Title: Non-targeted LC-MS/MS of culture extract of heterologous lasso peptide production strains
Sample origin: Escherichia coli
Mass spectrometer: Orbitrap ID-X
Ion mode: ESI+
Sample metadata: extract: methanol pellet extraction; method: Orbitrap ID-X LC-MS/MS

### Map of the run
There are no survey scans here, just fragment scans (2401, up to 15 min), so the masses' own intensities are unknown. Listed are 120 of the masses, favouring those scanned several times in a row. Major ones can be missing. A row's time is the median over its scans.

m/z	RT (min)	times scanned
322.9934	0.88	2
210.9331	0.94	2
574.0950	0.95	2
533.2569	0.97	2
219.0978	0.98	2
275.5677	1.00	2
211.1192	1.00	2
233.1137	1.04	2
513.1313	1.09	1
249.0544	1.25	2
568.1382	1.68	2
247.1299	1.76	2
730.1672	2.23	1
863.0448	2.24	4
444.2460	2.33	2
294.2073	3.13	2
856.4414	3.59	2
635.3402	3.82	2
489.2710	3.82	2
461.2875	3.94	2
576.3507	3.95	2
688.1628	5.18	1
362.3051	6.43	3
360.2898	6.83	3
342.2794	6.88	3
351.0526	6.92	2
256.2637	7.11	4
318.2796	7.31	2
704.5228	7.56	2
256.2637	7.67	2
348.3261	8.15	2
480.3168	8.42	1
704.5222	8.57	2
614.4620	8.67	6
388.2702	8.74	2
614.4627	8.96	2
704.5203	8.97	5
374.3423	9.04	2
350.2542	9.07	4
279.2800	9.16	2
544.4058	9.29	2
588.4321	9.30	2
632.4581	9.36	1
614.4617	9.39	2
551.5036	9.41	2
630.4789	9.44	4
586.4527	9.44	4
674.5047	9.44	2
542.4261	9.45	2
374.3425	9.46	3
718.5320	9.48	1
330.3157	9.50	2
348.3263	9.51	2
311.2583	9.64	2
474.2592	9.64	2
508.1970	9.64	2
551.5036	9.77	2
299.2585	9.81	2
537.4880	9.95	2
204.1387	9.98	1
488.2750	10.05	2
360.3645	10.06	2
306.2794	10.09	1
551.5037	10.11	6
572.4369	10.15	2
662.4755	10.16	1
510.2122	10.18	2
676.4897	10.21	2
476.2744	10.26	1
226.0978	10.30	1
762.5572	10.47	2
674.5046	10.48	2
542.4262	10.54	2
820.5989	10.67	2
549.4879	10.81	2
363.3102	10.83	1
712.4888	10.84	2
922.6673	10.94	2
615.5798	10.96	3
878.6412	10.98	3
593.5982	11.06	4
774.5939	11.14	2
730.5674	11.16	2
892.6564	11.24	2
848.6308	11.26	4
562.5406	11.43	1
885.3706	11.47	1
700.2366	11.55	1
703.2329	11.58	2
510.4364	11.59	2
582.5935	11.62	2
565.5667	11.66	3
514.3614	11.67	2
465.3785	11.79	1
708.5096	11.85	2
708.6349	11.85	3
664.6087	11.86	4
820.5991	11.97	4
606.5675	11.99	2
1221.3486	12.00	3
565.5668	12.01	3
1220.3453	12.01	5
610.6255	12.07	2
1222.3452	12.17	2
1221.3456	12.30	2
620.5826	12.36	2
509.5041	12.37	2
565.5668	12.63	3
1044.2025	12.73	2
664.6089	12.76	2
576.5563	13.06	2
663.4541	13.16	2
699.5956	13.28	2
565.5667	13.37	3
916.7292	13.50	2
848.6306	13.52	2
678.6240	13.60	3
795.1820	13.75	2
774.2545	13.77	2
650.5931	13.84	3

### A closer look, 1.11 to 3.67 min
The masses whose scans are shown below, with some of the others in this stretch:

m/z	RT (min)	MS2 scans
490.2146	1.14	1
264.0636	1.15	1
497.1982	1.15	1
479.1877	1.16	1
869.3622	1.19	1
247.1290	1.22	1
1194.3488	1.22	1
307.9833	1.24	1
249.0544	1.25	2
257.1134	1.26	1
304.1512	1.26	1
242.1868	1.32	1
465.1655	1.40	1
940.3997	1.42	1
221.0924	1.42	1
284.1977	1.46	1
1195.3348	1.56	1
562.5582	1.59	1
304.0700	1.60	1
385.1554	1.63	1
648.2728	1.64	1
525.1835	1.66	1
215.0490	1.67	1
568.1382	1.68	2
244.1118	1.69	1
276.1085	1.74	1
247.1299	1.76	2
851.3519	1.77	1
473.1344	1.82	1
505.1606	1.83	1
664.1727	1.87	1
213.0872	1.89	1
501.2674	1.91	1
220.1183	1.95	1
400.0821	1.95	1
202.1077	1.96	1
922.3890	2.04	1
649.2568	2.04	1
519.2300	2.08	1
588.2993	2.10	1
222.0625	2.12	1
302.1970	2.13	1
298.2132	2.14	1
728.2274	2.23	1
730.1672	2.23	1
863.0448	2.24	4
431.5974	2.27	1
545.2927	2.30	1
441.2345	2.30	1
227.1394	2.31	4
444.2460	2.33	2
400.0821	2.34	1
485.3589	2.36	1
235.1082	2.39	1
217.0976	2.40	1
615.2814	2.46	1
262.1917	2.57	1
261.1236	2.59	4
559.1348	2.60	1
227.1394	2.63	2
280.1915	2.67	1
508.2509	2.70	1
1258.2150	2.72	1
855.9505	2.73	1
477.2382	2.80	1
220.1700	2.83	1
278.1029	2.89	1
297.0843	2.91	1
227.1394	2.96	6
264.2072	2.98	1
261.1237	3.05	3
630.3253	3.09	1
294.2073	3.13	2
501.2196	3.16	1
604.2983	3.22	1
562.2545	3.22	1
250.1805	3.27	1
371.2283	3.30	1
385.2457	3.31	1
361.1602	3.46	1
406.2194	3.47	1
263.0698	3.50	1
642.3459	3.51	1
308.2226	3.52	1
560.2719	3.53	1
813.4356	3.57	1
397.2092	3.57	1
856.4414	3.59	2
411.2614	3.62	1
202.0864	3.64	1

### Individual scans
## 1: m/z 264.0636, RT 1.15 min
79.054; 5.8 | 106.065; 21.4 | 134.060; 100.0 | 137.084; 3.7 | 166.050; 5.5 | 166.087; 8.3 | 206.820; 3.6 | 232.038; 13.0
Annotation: Likely COCc1c(COP(=O)(O)O)cnc(C)c1O (C9H14NO6P, [M+H]+). Estimated probability 0.72. Likely class: Pyridines and derivatives.
Peak formulas, by exact mass:
  79.054 C6H7+
  106.065 C7H8N+
  134.060 C8H8NO+
  166.050 C8H8NO3+
  166.087 C9H12NO2+ from *Cc1cnc(C)c(O)c1COC
Chance of each structure for C9H14NO6P [M+H]+:
  COCc1c(COP(=O)(O)O)cnc(C)c1O: 0.72
  none of these: 0.28

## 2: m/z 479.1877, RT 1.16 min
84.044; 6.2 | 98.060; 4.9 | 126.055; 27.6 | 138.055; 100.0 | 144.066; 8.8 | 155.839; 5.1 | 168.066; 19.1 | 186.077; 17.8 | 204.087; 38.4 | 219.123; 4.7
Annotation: [M+H-H2O]+ of C19H32N2O13; probably (NAG)(NAM)-None, CC(=O)NC1C(OC2C(CO)OC(O)C(NC(C)=O)C2OC(C)C(=O)O)OC(CO)C(O)C1O or a near isomer. Estimated probability 0.82. Likely class: Organooxygen compounds.
Peak formulas, by exact mass:
  84.044 C4H6NO+
  98.060 C5H8NO+
  126.055 C6H8NO2+
  138.055 C7H8NO2+
  144.066 C6H10NO3+
  168.066 C8H10NO3+
  186.077 C8H12NO4+
  204.087 C8H14NO5+
  219.123 C10H19O5+
Chance of each structure:
  (NAG)(NAM)-None, CC(=O)NC1C(OC2C(CO)OC(O)C(NC(C)=O)C2OC(C)C(=O)O)OC(CO)C(O)C1O as [M+H-H2O]+: 0.48
  (NAG)(anNAM)-None, CC(=O)NC1C(OC2C3COC(O3)C(NC(C)=O)C2OC(C)C(=O)O)OC(CO)C(O)C1O as [M+H]+: 0.07
  beta-MurNAc-(1->4)-GlcpNAc, CC(=O)NC1C(O)OC(CO)C(OC2OC(CO)C(O)C(OC(C)C(=O)O)C2NC(C)=O)C1O as [M+H-H2O]+: 0.07
  CC(=O)NC1C(OC(=O)C(C)OC2C(O)C(CO)OC(O)C2NC(C)=O)OC(CO)C(O)C1O as [M+H-H2O]+: 0.03
  none of these: 0.35

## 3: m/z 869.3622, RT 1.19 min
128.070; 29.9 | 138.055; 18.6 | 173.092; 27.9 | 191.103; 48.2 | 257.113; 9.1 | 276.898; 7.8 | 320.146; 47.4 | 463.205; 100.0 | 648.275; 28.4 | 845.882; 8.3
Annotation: C34H56N6O20, [M+H]+: (NAG)(NAM)-Aem or an isomer (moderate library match). C(O)C1OC(O)C(NC(C)=O)C(OC(C)C(=O)NC(C)C(=O)NC(CCC(=O)NC(CCCC(N)C(=O)O)C(=O)O)C(=O)O)C1OC1OC(CO)C(O)C(O)C1NC(C)=O.
Peak formulas, by exact mass:
  128.070 C6H10NO2+
  138.055 C7H8NO2+
  173.092 C7H13N2O3+
  257.113 C11H17N2O5+

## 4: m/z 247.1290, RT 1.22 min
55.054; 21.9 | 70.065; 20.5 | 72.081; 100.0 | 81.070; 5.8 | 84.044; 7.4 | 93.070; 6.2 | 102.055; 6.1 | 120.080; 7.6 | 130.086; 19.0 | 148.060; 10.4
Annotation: [M+H]+ of C10H18N2O5; probably Val-Glu, CC(C)C(N)C(=O)NC(CCC(=O)O)C(=O)O or a near isomer. Estimated probability 0.79. Likely class: Carboxylic acids and derivatives.
Peak formulas, by exact mass:
  55.054 C4H7+
  70.065 C4H8N+
  72.081 C4H10N+
  81.070 C6H9+
  84.044 C4H6NO+
  93.070 C7H9+
  102.055 C4H8NO2+
  120.080 C8H10N+
  130.086 C6H12NO2+
  148.060 C5H10NO4+

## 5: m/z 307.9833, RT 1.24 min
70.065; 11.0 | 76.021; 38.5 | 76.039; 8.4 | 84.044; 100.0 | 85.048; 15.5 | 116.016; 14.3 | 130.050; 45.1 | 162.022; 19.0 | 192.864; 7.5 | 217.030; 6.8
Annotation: Fragments with one fitting formula: 84.044 C4H6NO+, 76.039 C2H6NO2+, 70.065 C4H8N+. Often a marker: 84.044 (glutamate or glutamine fragment); isomers are possible. No confident formula. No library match.

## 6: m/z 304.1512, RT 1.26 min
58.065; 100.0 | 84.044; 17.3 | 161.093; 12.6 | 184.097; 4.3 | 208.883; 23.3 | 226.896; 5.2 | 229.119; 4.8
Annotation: Fragments with one fitting formula: 84.044 C4H6NO+, 58.065 C3H8N+. Often a marker: 84.044 (glutamate or glutamine fragment); isomers are possible. Ranked ion formulas (unconfirmed): C18H20F2NO+, score 0.40. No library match.

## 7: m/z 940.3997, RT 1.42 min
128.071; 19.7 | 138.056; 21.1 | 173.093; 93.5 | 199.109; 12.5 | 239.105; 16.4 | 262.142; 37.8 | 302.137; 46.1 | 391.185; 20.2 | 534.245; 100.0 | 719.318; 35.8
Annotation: Formula C37H61N7O21, ion [M+H]+. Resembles (NAG)(NAM)-AemA (C(CC(=O)NC(CCCC(N)C(=O)O)C(=O)NC(C)C(=O)O)C(NC(=O)C(C)NC(=O)C(C)OC1C(NC(C)=O)C(O)OC(CO)C1OC1OC(CO)C(O)C(O)C1NC(C)=O)C(=O)O) but not peak for peak; possibly an isomer. (Carboxylic acids and derivatives).
Peak formulas, by exact mass:
  128.071 C6H10NO2+
  239.105 C14H13N3O+•
  262.142 C11H16N7O+
  391.185 C18H25N5O5+•
  534.245 C26H36N3O9+

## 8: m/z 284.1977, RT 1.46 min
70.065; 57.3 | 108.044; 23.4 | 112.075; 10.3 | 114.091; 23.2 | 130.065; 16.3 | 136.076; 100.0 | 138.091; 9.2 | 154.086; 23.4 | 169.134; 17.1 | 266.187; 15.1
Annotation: Precursor loses H2O to 266.187. Ranked ion formulas (unconfirmed): C14H26N3O3+, score 0.85. If right, neutral C14H25N3O3, [M+H]+. Assuming C14H26N3O3+: assigned product ions: 266.187 C14H24N3O2+, 169.134 C9H17N2O+, 154.086 C8H12NO2+, 138.091 C8H12NO+, 136.076 C8H10NO+, 130.065 C9H8N+, 114.091 C6H12NO+, 112.075 C6H10NO+, 108.044 C6H6NO+, 70.065 C4H8N+. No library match.

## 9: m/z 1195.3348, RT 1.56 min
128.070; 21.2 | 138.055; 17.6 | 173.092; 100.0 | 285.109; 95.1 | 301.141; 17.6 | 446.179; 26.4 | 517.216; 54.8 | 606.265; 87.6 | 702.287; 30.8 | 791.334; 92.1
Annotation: Fragments with one fitting formula: 173.092 C7H13N2O3+, 138.055 C7H8NO2+, 128.070 C6H10NO2+. No confident formula. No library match.

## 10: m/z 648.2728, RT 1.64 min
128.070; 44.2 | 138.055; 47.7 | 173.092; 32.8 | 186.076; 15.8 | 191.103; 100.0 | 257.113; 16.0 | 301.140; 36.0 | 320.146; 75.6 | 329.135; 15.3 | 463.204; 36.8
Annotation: Level 3: related to the [M+H]+ ion of (NAG)(anNAM)-Aem, CC(=O)NC1C(OC2C3COC(O3)C(NC(C)=O)C2OC(C)C(=O)NC(C)C(=O)NC(CCC(=O)NC(CCCC(N)C(=O)O)C(=O)O)C(=O)O)OC(CO)C(O)C1O, with -C8H13NO5 (-203.0794 Da). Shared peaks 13, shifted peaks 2. That gives C26H41N5O14 ([M+H]+). The formula is firmer than the structure.
Peak formulas, by exact mass:
  173.092 C7H13N2O3+
  186.076 C8H12NO4+
  191.103 C7H15N2O4+
  257.113 C11H17N2O5+
  301.140 C13H21N2O6+
  320.146 C12H22N3O7+
  329.135 C14H21N2O7+
  463.204 C18H31N4O10+

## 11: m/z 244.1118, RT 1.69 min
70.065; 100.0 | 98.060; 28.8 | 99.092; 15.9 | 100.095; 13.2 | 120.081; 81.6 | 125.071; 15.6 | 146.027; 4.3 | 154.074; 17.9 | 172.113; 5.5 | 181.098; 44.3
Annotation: Ion formula probably C10H18N3O2S+. This scan alone may not settle the call. Estimated probability 0.80.
Peak formulas, by exact mass:
  70.065 C4H8N+
  98.060 C5H8NO+
  99.092 C5H11N2+
  120.081 C8H10N+
  125.071 C6H9N2O+
  146.027 C5H8NO2S+
  154.074 C7H10N2O2+•
  181.098 C9H13N2O2+

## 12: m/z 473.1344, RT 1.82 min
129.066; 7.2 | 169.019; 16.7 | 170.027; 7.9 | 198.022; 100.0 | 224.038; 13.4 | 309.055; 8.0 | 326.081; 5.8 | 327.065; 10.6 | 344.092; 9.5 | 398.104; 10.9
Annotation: Ion C18H25N4O9S+, likely [M+H]+ of C18H24N4O9S; structure open. Estimated probability 0.78.
Peak formulas, by exact mass:
  129.066 C5H9N2O2+
  169.019 C7H7NO2S+•
  170.027 C7H8NO2S+
  198.022 C8H8NO3S+
  224.038 C10H10NO3S+
  309.055 C13H13N2O5S+
  327.065 C13H15N2O6S+
  344.092 C13H18N3O6S+

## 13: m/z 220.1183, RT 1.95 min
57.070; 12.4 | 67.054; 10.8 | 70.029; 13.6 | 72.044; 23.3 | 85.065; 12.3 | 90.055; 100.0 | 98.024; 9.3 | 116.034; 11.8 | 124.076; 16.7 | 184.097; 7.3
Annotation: Level 2: pantothenic acid | C9H17NO5 | [M+H]+ | CC(C)(CO)C(O)C(=O)NCCC(=O)O. Compound class: Organooxygen compounds.
Peak formulas, by exact mass:
  57.070 C4H9+
  67.054 C5H7+
  70.029 C3H4NO+
  72.044 C3H6NO+
  85.065 C5H9O+
  90.055 C3H8NO2+
  98.024 C4H4NO2+
  116.034 C4H6NO3+ from *C(=O)NCCC(=O)O
  124.076 C7H10NO+
  184.097 C9H14NO3+

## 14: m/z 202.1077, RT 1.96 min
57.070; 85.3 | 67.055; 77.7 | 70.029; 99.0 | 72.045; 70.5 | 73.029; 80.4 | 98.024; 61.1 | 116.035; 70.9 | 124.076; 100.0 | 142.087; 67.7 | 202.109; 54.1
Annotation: Appears at about the same time as scan 13, and together they fit one molecule, C9H17NO5, as [M+H]+ there and [M+H-H2O]+ here. Without that clue: Precursor loses C2H4O2 to 142.087. Fragments with one fitting formula: 73.029 C3H5O2+, 72.045 C3H6NO+, 70.029 C3H4NO+, 67.055 C5H7+, 57.070 C4H9+. No confident formula. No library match.

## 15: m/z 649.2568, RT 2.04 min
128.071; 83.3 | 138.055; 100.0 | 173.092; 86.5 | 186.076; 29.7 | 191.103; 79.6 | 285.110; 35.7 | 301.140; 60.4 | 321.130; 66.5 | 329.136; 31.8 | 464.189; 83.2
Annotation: Fragments with one fitting formula: 173.092 C7H13N2O3+, 138.055 C7H8NO2+, 128.071 C6H10NO2+. No confident formula. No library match.

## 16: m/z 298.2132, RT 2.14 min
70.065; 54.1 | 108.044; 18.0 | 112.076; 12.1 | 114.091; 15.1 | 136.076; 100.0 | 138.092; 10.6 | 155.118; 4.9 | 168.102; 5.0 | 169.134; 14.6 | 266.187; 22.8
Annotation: Precursor loses CH4O to 266.187. Ranked ion formulas (unconfirmed): C15H28N3O3+, score 0.61. If right, neutral C15H27N3O3, [M+H]+. Assuming C15H28N3O3+: assigned ions: 169.134 C9H17N2O+, 168.102 C9H14NO2+, 155.118 C8H15N2O+, 138.092 C8H12NO+, 136.076 C8H10NO+, 114.091 C6H12NO+, 112.076 C6H10NO+, 108.044 C6H6NO+, 70.065 C4H8N+. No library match.

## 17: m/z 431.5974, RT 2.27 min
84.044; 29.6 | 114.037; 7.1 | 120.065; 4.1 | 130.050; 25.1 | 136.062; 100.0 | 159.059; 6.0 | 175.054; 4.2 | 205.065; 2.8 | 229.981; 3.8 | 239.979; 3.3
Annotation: Fragments with one fitting formula: 136.062 C5H6N5+, 130.050 C5H8NO3+, 84.044 C4H6NO+. Often a marker: 136.062 (protonated adenine), 84.044 (glutamate or glutamine fragment); isomers are possible. No confident formula. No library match.

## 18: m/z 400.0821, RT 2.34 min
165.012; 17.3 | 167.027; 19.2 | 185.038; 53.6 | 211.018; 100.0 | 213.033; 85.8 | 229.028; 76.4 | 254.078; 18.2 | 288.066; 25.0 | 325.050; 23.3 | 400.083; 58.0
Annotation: Precursor loses C2H5NO2 to 325.050. No confident formula. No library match.

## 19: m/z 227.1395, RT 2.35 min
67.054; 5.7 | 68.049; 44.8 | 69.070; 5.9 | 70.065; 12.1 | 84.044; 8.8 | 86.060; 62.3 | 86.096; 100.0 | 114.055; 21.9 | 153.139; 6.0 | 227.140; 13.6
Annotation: C11H18N2O3, [M+H]+: cyclo(L-Leu-L-4-Hyp) or an isomer (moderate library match). CC(C)CC1NC(=O)C2CC(O)CN2C1=O. Class: Organic acids and derivatives / Carboxylic acids and derivatives.
Peak formulas, by exact mass:
  67.054 C5H7+
  68.049 C4H6N+
  69.070 C5H9+
  70.065 C4H8N+
  86.060 C4H8NO+
  86.096 C5H12N+
  114.055 C5H8NO2+
  153.139 C9H17N2+
  227.140 precursor

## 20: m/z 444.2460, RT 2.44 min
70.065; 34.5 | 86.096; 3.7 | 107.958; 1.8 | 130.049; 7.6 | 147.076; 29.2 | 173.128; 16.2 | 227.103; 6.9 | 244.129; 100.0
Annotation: Ion C19H34N5O7+, likely [M+H]+ of C19H33N5O7; structure open. Estimated probability 0.96.
Peak formulas, by exact mass:
  70.065 C4H8N+
  130.049 C5H8NO3+
  147.076 C5H11N2O3+
  173.128 C8H17N2O2+
  227.103 C10H15N2O4+
  244.129 C10H18N3O4+

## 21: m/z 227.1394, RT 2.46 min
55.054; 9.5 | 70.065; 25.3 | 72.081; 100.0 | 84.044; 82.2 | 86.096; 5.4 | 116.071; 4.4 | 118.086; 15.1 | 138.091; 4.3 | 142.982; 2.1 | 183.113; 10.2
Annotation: Ion formula C11H19N2O3+; adduct and structure open. Estimated probability 1.00. Likely class: Carboxylic acids and derivatives.
Peak formulas, by exact mass:
  55.054 C4H7+
  70.065 C4H8N+
  72.081 C4H10N+
  84.044 C4H6NO+
  86.096 C5H12N+
  116.071 C5H10NO2+
  118.086 C5H12NO2+
  138.091 C8H12NO+
  183.113 C9H15N2O2+

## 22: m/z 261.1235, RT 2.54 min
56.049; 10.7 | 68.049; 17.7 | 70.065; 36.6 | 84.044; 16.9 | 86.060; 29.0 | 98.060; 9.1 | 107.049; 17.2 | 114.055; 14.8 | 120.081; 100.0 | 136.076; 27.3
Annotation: Ion formula C14H17N2O3+; adduct and structure open. Estimated probability 1.00. Likely class: Carboxylic acids and derivatives.
Peak formulas, by exact mass:
  56.049 C3H6N+
  68.049 C4H6N+
  70.065 C4H8N+
  84.044 C4H6NO+
  86.060 C4H8NO+
  98.060 C5H8NO+
  107.049 C7H7O+
  114.055 C5H8NO2+
  120.081 C8H10N+
  136.076 C8H10NO+

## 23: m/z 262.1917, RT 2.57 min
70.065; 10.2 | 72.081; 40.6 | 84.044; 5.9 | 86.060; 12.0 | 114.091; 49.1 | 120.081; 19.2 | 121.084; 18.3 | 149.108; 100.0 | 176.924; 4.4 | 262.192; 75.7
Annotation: Ion formula probably C15H24N3O+. Estimated probability 0.64.
Peak formulas, by exact mass:
  70.065 C4H8N+
  72.081 C4H10N+
  84.044 C4H6NO+
  86.060 C4H8NO+
  114.091 C6H12NO+
  120.081 C8H10N+
  149.108 C9H13N2+
  262.192 precursor

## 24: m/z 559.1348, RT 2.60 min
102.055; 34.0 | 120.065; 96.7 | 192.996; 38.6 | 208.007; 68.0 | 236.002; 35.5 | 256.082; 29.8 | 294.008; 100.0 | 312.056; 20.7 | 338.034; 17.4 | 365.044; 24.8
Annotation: Fragments with one fitting formula: 120.065 C4H10NO3+, 102.055 C4H8NO2+. No confident formula. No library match.

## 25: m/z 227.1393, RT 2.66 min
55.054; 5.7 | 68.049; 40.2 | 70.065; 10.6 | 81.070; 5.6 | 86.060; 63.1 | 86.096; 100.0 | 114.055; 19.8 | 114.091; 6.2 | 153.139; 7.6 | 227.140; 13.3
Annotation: Formula C11H18N2O3, ion [M+H]+. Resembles cyclo(L-Leu-L-4-Hyp) (CC(C)CC1NC(=O)C2CC(O)CN2C1=O) but not peak for peak; possibly an isomer. (Organic acids and derivatives / Carboxylic acids and derivatives).
Peak formulas, by exact mass:
  68.049 C4H6N+
  70.065 C4H8N+
  81.070 C6H9+
  86.060 C4H8NO+
  86.096 C5H12N+
  114.055 C5H8NO2+
  114.091 C6H12NO+
  153.139 C9H17N2+
  227.140 precursor

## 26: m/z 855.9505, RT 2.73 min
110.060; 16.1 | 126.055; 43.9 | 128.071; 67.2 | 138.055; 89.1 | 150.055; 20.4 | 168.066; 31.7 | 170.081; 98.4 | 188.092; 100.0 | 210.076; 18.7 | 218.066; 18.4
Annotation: Fragments with one fitting formula: 170.081 C8H12NO3+, 168.066 C8H10NO3+, 138.055 C7H8NO2+, 128.071 C6H10NO2+, 126.055 C6H8NO2+, 110.060 C6H8NO+. No confident formula. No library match.

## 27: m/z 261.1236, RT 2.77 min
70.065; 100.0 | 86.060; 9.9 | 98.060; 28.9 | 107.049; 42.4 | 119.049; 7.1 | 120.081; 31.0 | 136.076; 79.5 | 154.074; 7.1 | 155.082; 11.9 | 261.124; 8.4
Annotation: Level 2: cyclo(tyrosyl-prolyl) | C14H16N2O3 | [M+H]+ | c1(O)ccc(CC2N=C(O)C3CCCN3C2=O)cc1. Class: Organic acids and derivatives / Carboxylic acids and derivatives.
Peak formulas, by exact mass:
  70.065 C4H8N+ pyrrolinium (proline/pyrrolidine immonium)
  98.060 C5H8NO+
  107.049 C7H7O+ hydroxybenzyl
  119.049 C8H7O+
  136.076 C8H10NO+ tyrosine immonium
  155.082 C7H11N2O2+ from *C1N=C(O)C2CCCN2C1=O
  261.124 precursor

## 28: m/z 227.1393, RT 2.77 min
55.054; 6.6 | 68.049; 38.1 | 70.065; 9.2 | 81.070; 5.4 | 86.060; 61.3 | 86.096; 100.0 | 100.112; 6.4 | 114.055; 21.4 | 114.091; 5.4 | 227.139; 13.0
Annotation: Tentative: cyclo(L-Leu-L-4-Hyp) (C11H18N2O3, [M+H]+), CC(C)CC1NC(=O)C2CC(O)CN2C1=O, or a close isomer. Belongs to Carboxylic acids and derivatives.
Peak formulas, by exact mass:
  68.049 C4H6N+
  70.065 C4H8N+
  81.070 C6H9+
  86.060 C4H8NO+
  86.096 C5H12N+
  114.055 C5H8NO2+
  114.091 C6H12NO+
  227.139 precursor

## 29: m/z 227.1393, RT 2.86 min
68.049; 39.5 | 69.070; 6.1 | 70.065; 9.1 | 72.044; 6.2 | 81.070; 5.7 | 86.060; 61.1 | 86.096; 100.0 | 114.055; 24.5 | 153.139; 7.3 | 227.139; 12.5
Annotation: [M+H]+ of C11H18N2O3. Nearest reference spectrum cyclo(L-Leu-L-4-Hyp), CC(C)CC1NC(=O)C2CC(O)CN2C1=O; the fit is partial, so an isomer is as likely. (Organic acids and derivatives / Carboxylic acids and derivatives).
Peak formulas, by exact mass:
  68.049 C4H6N+
  69.070 C5H9+
  70.065 C4H8N+
  72.044 C3H6NO+
  81.070 C6H9+
  86.060 C4H8NO+
  86.096 C5H12N+
  114.055 C5H8NO2+
  153.139 C9H17N2+
  227.139 precursor

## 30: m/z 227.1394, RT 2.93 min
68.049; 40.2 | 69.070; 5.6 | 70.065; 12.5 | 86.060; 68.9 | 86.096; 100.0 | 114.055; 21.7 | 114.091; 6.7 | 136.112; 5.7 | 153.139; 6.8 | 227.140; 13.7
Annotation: [M+H]+ of C11H18N2O3. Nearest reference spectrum cyclo(L-Leu-L-4-Hyp), CC(C)CC1NC(=O)C2CC(O)CN2C1=O; the fit is partial, so an isomer is as likely. Compound class: Carboxylic acids and derivatives.
Peak formulas, by exact mass:
  68.049 C4H6N+
  69.070 C5H9+
  70.065 C4H8N+
  86.060 C4H8NO+
  86.096 C5H12N+
  114.055 C5H8NO2+
  114.091 C6H12NO+
  136.112 C9H14N+
  153.139 C9H17N2+
  227.140 precursor

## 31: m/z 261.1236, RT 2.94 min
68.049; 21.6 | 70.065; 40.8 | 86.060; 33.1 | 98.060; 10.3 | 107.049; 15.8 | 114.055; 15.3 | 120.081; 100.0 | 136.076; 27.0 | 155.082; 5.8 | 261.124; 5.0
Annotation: Ion C14H17N2O3+, likely [M+H]+ of C14H16N2O3; structure open. Estimated probability 0.94. Likely class: Carboxylic acids and derivatives.
Peak formulas, by exact mass:
  68.049 C4H6N+
  70.065 C4H8N+
  86.060 C4H8NO+
  98.060 C5H8NO+
  107.049 C7H7O+
  114.055 C5H8NO2+
  120.081 C8H10N+
  136.076 C8H10NO+
  155.082 C7H11N2O2+
  261.124 precursor

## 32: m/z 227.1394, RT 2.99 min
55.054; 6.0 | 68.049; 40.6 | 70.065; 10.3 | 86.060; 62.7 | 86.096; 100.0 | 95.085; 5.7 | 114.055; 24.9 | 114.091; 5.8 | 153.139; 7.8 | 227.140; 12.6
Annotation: Tentative: cyclo(L-Leu-L-4-Hyp) (C11H18N2O3, [M+H]+), CC(C)CC1NC(=O)C2CC(O)CN2C1=O, or a close isomer. Class: Carboxylic acids and derivatives.
Peak formulas, by exact mass:
  68.049 C4H6N+
  70.065 C4H8N+
  86.060 C4H8NO+
  86.096 C5H12N+
  114.055 C5H8NO2+
  114.091 C6H12NO+
  153.139 C9H17N2+
  227.140 precursor

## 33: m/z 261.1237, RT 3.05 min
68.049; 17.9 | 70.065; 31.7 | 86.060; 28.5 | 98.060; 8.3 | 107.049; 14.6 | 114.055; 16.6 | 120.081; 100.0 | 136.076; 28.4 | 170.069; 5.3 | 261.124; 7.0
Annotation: Ion formula C14H17N2O3+; adduct and structure open. Estimated probability 1.00. Likely class: Carboxylic acids and derivatives.
Peak formulas, by exact mass:
  68.049 C4H6N+
  70.065 C4H8N+
  86.060 C4H8NO+
  98.060 C5H8NO+
  107.049 C7H7O+
  114.055 C5H8NO2+
  120.081 C8H10N+
  136.076 C8H10NO+
  261.124 precursor

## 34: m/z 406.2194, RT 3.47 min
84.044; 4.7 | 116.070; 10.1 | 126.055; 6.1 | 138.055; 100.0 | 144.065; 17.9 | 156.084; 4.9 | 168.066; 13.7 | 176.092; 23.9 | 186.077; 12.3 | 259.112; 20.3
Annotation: Fragments with one fitting formula: 168.066 C8H10NO3+, 144.065 C6H10NO3+, 138.055 C7H8NO2+, 126.055 C6H8NO2+, 116.070 C5H10NO2+. No confident formula. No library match.

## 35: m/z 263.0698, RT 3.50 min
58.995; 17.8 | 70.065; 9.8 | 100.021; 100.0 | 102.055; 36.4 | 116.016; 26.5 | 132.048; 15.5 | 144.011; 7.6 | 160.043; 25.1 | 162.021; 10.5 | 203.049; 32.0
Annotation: Ion C9H15N2O5S+, likely [M+H]+ of C9H14N2O5S; structure open. Estimated probability 0.94. Likely class: Carboxylic acids and derivatives.
Peak formulas, by exact mass:
  58.995 C2H3S+
  70.065 C4H8N+
  100.021 C4H6NS+
  102.055 C4H8NO2+
  116.016 C4H6NOS+
  132.048 C5H10NOS+
  144.011 C5H6NO2S+
  160.043 C6H10NO2S+
  162.021 C5H8NO3S+
  203.049 C7H11N2O3S+

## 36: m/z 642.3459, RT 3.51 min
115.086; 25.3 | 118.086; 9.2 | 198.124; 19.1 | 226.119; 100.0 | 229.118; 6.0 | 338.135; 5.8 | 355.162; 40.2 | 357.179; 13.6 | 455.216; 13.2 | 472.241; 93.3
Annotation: Ion C28H48N7O10+, likely [M+H]+ of C28H47N7O10; structure open. Estimated probability 0.98. Likely class: Polypeptides.
Peak formulas, by exact mass:
  115.086 C5H11N2O+
  118.086 C5H12NO2+
  198.124 C9H16N3O2+
  226.119 C10H16N3O3+
  229.118 C10H17N2O4+
  355.162 C17H25NO7+•
  455.216 C22H33NO9+•
  472.241 C22H36N2O9+•
Chance of each structure for C28H47N7O10 [M+H]+:
  CCC(C)C(NC(=O)CN)C(=O)N1CCCC1C(=O)NC(CCC(N)=O)C(=O)NC(CCC(=O)O)C(=O)NC(C(=O)O)C(C)C (in silico): 0.10
  none of these: 0.90

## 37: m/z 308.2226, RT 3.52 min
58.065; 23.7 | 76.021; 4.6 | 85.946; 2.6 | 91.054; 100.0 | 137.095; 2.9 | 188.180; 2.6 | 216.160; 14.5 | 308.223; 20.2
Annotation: Ion formula probably C18H30NO3+. Estimated probability 0.80.
Peak formulas, by exact mass:
  58.065 C3H8N+
  91.054 C7H7+
  216.160 C11H22NO3+
  308.223 precursor

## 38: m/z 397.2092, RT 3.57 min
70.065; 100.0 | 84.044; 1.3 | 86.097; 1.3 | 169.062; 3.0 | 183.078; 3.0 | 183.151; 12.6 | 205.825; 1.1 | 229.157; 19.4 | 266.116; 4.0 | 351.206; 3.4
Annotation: Ion C18H29N4O6+, likely [M+H]+ of C18H28N4O6; structure open. Estimated probability 0.91. Likely class: Polypeptides.
Peak formulas, by exact mass:
  70.065 C4H8N+
  229.157 C14H19N3+•
Chance of each structure for C18H28N4O6 [M+H]+:
  CCC(C)C(NC(=O)C1CCCN1C(=O)CNC(=O)C1CCC(=O)N1)C(=O)O (in silico): 0.11
  CC(C)CC(NC(=O)C1CCCN1C(=O)CNC(=O)C1CCC(=O)N1)C(=O)O (in silico): 0.03
  none of these: 0.86

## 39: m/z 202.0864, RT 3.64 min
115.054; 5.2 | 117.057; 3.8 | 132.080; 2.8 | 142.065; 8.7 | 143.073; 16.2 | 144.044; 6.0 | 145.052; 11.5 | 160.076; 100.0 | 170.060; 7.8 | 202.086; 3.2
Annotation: Level 3: related to the [M+H-H2O]+ ion of Indolelactic acid, O=C(O)C(O)Cc1c[nH]c2ccccc12, with +CH2 (+14.0157 Da). 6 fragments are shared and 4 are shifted. That gives C12H12NO2+. The formula is firmer than the structure.
Peak formulas, by exact mass:
  115.054 C9H7+
  132.080 C9H10N+
  142.065 C10H8N+
  143.073 C10H9N+•
  144.044 C9H6NO+
  160.076 C10H10NO+
  170.060 C11H8NO+
  202.086 precursor

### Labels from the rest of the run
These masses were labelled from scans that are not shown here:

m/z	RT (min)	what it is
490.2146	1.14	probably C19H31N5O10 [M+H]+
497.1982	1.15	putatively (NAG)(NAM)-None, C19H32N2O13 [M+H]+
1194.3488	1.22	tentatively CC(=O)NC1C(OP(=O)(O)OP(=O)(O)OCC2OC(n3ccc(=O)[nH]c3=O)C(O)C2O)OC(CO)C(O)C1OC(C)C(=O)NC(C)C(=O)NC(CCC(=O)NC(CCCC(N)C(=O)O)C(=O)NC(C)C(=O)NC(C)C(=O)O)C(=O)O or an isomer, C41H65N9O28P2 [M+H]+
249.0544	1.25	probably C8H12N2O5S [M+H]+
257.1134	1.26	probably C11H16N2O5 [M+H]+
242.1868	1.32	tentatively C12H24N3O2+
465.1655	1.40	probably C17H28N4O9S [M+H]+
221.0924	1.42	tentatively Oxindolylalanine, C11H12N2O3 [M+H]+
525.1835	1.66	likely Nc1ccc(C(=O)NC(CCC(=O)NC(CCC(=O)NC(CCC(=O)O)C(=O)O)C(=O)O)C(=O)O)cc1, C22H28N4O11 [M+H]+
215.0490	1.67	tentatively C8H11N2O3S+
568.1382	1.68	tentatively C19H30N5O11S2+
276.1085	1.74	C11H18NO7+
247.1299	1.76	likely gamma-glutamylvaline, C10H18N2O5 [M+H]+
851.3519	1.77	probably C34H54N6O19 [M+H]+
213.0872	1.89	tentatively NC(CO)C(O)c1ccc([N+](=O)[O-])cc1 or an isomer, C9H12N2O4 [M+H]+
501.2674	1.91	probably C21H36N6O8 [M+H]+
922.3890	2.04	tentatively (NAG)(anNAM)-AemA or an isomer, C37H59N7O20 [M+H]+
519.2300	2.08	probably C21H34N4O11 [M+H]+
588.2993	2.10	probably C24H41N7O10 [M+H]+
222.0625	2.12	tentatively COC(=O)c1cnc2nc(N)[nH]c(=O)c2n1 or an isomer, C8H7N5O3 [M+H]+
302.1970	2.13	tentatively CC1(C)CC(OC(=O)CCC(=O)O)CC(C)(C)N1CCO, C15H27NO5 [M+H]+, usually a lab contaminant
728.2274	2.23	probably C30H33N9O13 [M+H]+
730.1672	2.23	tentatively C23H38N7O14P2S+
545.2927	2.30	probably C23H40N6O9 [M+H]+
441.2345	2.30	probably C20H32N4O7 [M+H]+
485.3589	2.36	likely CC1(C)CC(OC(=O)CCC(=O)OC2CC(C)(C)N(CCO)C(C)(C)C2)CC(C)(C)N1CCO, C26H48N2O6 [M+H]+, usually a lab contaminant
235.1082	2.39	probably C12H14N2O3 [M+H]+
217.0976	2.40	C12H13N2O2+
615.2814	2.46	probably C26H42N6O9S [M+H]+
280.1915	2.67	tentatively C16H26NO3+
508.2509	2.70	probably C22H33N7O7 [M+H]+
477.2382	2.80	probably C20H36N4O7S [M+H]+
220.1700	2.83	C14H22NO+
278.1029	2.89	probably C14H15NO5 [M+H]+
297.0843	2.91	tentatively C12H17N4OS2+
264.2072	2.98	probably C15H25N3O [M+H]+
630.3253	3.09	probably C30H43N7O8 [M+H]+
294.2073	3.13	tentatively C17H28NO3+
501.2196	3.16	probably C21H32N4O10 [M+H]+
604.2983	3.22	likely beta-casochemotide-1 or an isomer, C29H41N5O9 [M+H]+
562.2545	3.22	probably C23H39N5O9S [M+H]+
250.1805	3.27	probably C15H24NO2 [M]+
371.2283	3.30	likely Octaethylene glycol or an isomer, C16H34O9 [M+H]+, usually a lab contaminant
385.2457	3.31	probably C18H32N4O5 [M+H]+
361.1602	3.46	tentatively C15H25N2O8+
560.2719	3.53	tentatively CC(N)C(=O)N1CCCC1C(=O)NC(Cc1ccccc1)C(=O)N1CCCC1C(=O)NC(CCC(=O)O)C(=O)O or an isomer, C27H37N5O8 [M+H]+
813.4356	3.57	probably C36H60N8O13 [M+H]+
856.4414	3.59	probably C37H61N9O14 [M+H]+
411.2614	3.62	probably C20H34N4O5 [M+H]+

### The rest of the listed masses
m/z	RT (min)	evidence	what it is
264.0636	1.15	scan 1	likely COCc1c(COP(=O)(O)O)cnc(C)c1O, C9H14NO6P [M+H]+
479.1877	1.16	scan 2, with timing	probably [M+H-H2O]+ of the molecule that gives 497.1982 (putatively (NAG)(NAM)-None)
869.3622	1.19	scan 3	tentatively (NAG)(NAM)-Aem or an isomer, C34H56N6O20 [M+H]+
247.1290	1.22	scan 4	likely Val-Glu or an isomer, C10H18N2O5 [M+H]+
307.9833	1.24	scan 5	not assigned
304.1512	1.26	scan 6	not assigned
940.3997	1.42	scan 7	tentatively (NAG)(NAM)-AemA or an isomer, C37H61N7O21 [M+H]+
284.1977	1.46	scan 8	not assigned
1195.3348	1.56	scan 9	not assigned
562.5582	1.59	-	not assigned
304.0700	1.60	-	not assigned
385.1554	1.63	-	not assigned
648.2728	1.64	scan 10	probably C26H41N5O14 [M+H]+
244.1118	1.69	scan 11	tentatively C10H18N3O2S+
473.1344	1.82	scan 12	probably C18H24N4O9S [M+H]+
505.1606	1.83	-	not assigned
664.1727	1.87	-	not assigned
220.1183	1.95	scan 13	putatively pantothenic acid, C9H17NO5 [M+H]+
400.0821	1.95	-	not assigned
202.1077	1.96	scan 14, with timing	probably [M+H-H2O]+ of the molecule that gives 220.1183 (putatively pantothenic acid)
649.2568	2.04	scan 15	not assigned
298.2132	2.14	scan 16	not assigned
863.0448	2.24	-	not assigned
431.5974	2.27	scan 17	not assigned
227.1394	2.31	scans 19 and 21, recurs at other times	tentatively cyclo(L-Leu-L-4-Hyp) or an isomer, C11H18N2O3 [M+H]+ (perhaps background, or a peak's tail)
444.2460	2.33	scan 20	probably C19H33N5O7 [M+H]+
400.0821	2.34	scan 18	not assigned
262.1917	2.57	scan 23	tentatively C15H24N3O+
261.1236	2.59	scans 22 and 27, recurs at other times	putatively cyclo(tyrosyl-prolyl), C14H16N2O3 [M+H]+ (perhaps background, or a peak's tail)
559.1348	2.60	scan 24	not assigned
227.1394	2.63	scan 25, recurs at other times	tentatively cyclo(L-Leu-L-4-Hyp) or an isomer, C11H18N2O3 [M+H]+ (perhaps background, or a peak's tail)
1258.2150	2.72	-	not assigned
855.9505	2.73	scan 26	not assigned
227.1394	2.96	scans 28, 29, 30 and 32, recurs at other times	tentatively cyclo(L-Leu-L-4-Hyp) or an isomer, C11H18N2O3 [M+H]+ (perhaps background, or a peak's tail)
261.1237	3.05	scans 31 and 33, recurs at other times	probably C14H16N2O3 [M+H]+ (perhaps background, or a peak's tail)
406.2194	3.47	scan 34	not assigned
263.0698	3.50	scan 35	probably C9H14N2O5S [M+H]+
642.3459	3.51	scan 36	probably C28H47N7O10 [M+H]+
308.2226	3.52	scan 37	tentatively C18H30NO3+
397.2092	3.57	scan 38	probably C18H28N4O6 [M+H]+
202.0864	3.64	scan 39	C12H12NO2+

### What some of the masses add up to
- At 1.15 min, 2 masses probably come from one molecule, putatively (NAG)(NAM)-None (C19H32N2O13): 497.1982 [M+H]+ and 479.1877 [M+H-H2O]+.
- At 1.95 min, 2 masses probably come from one molecule, putatively pantothenic acid (C9H17NO5): 220.1183 [M+H]+ and 202.1077 [M+H-H2O]+.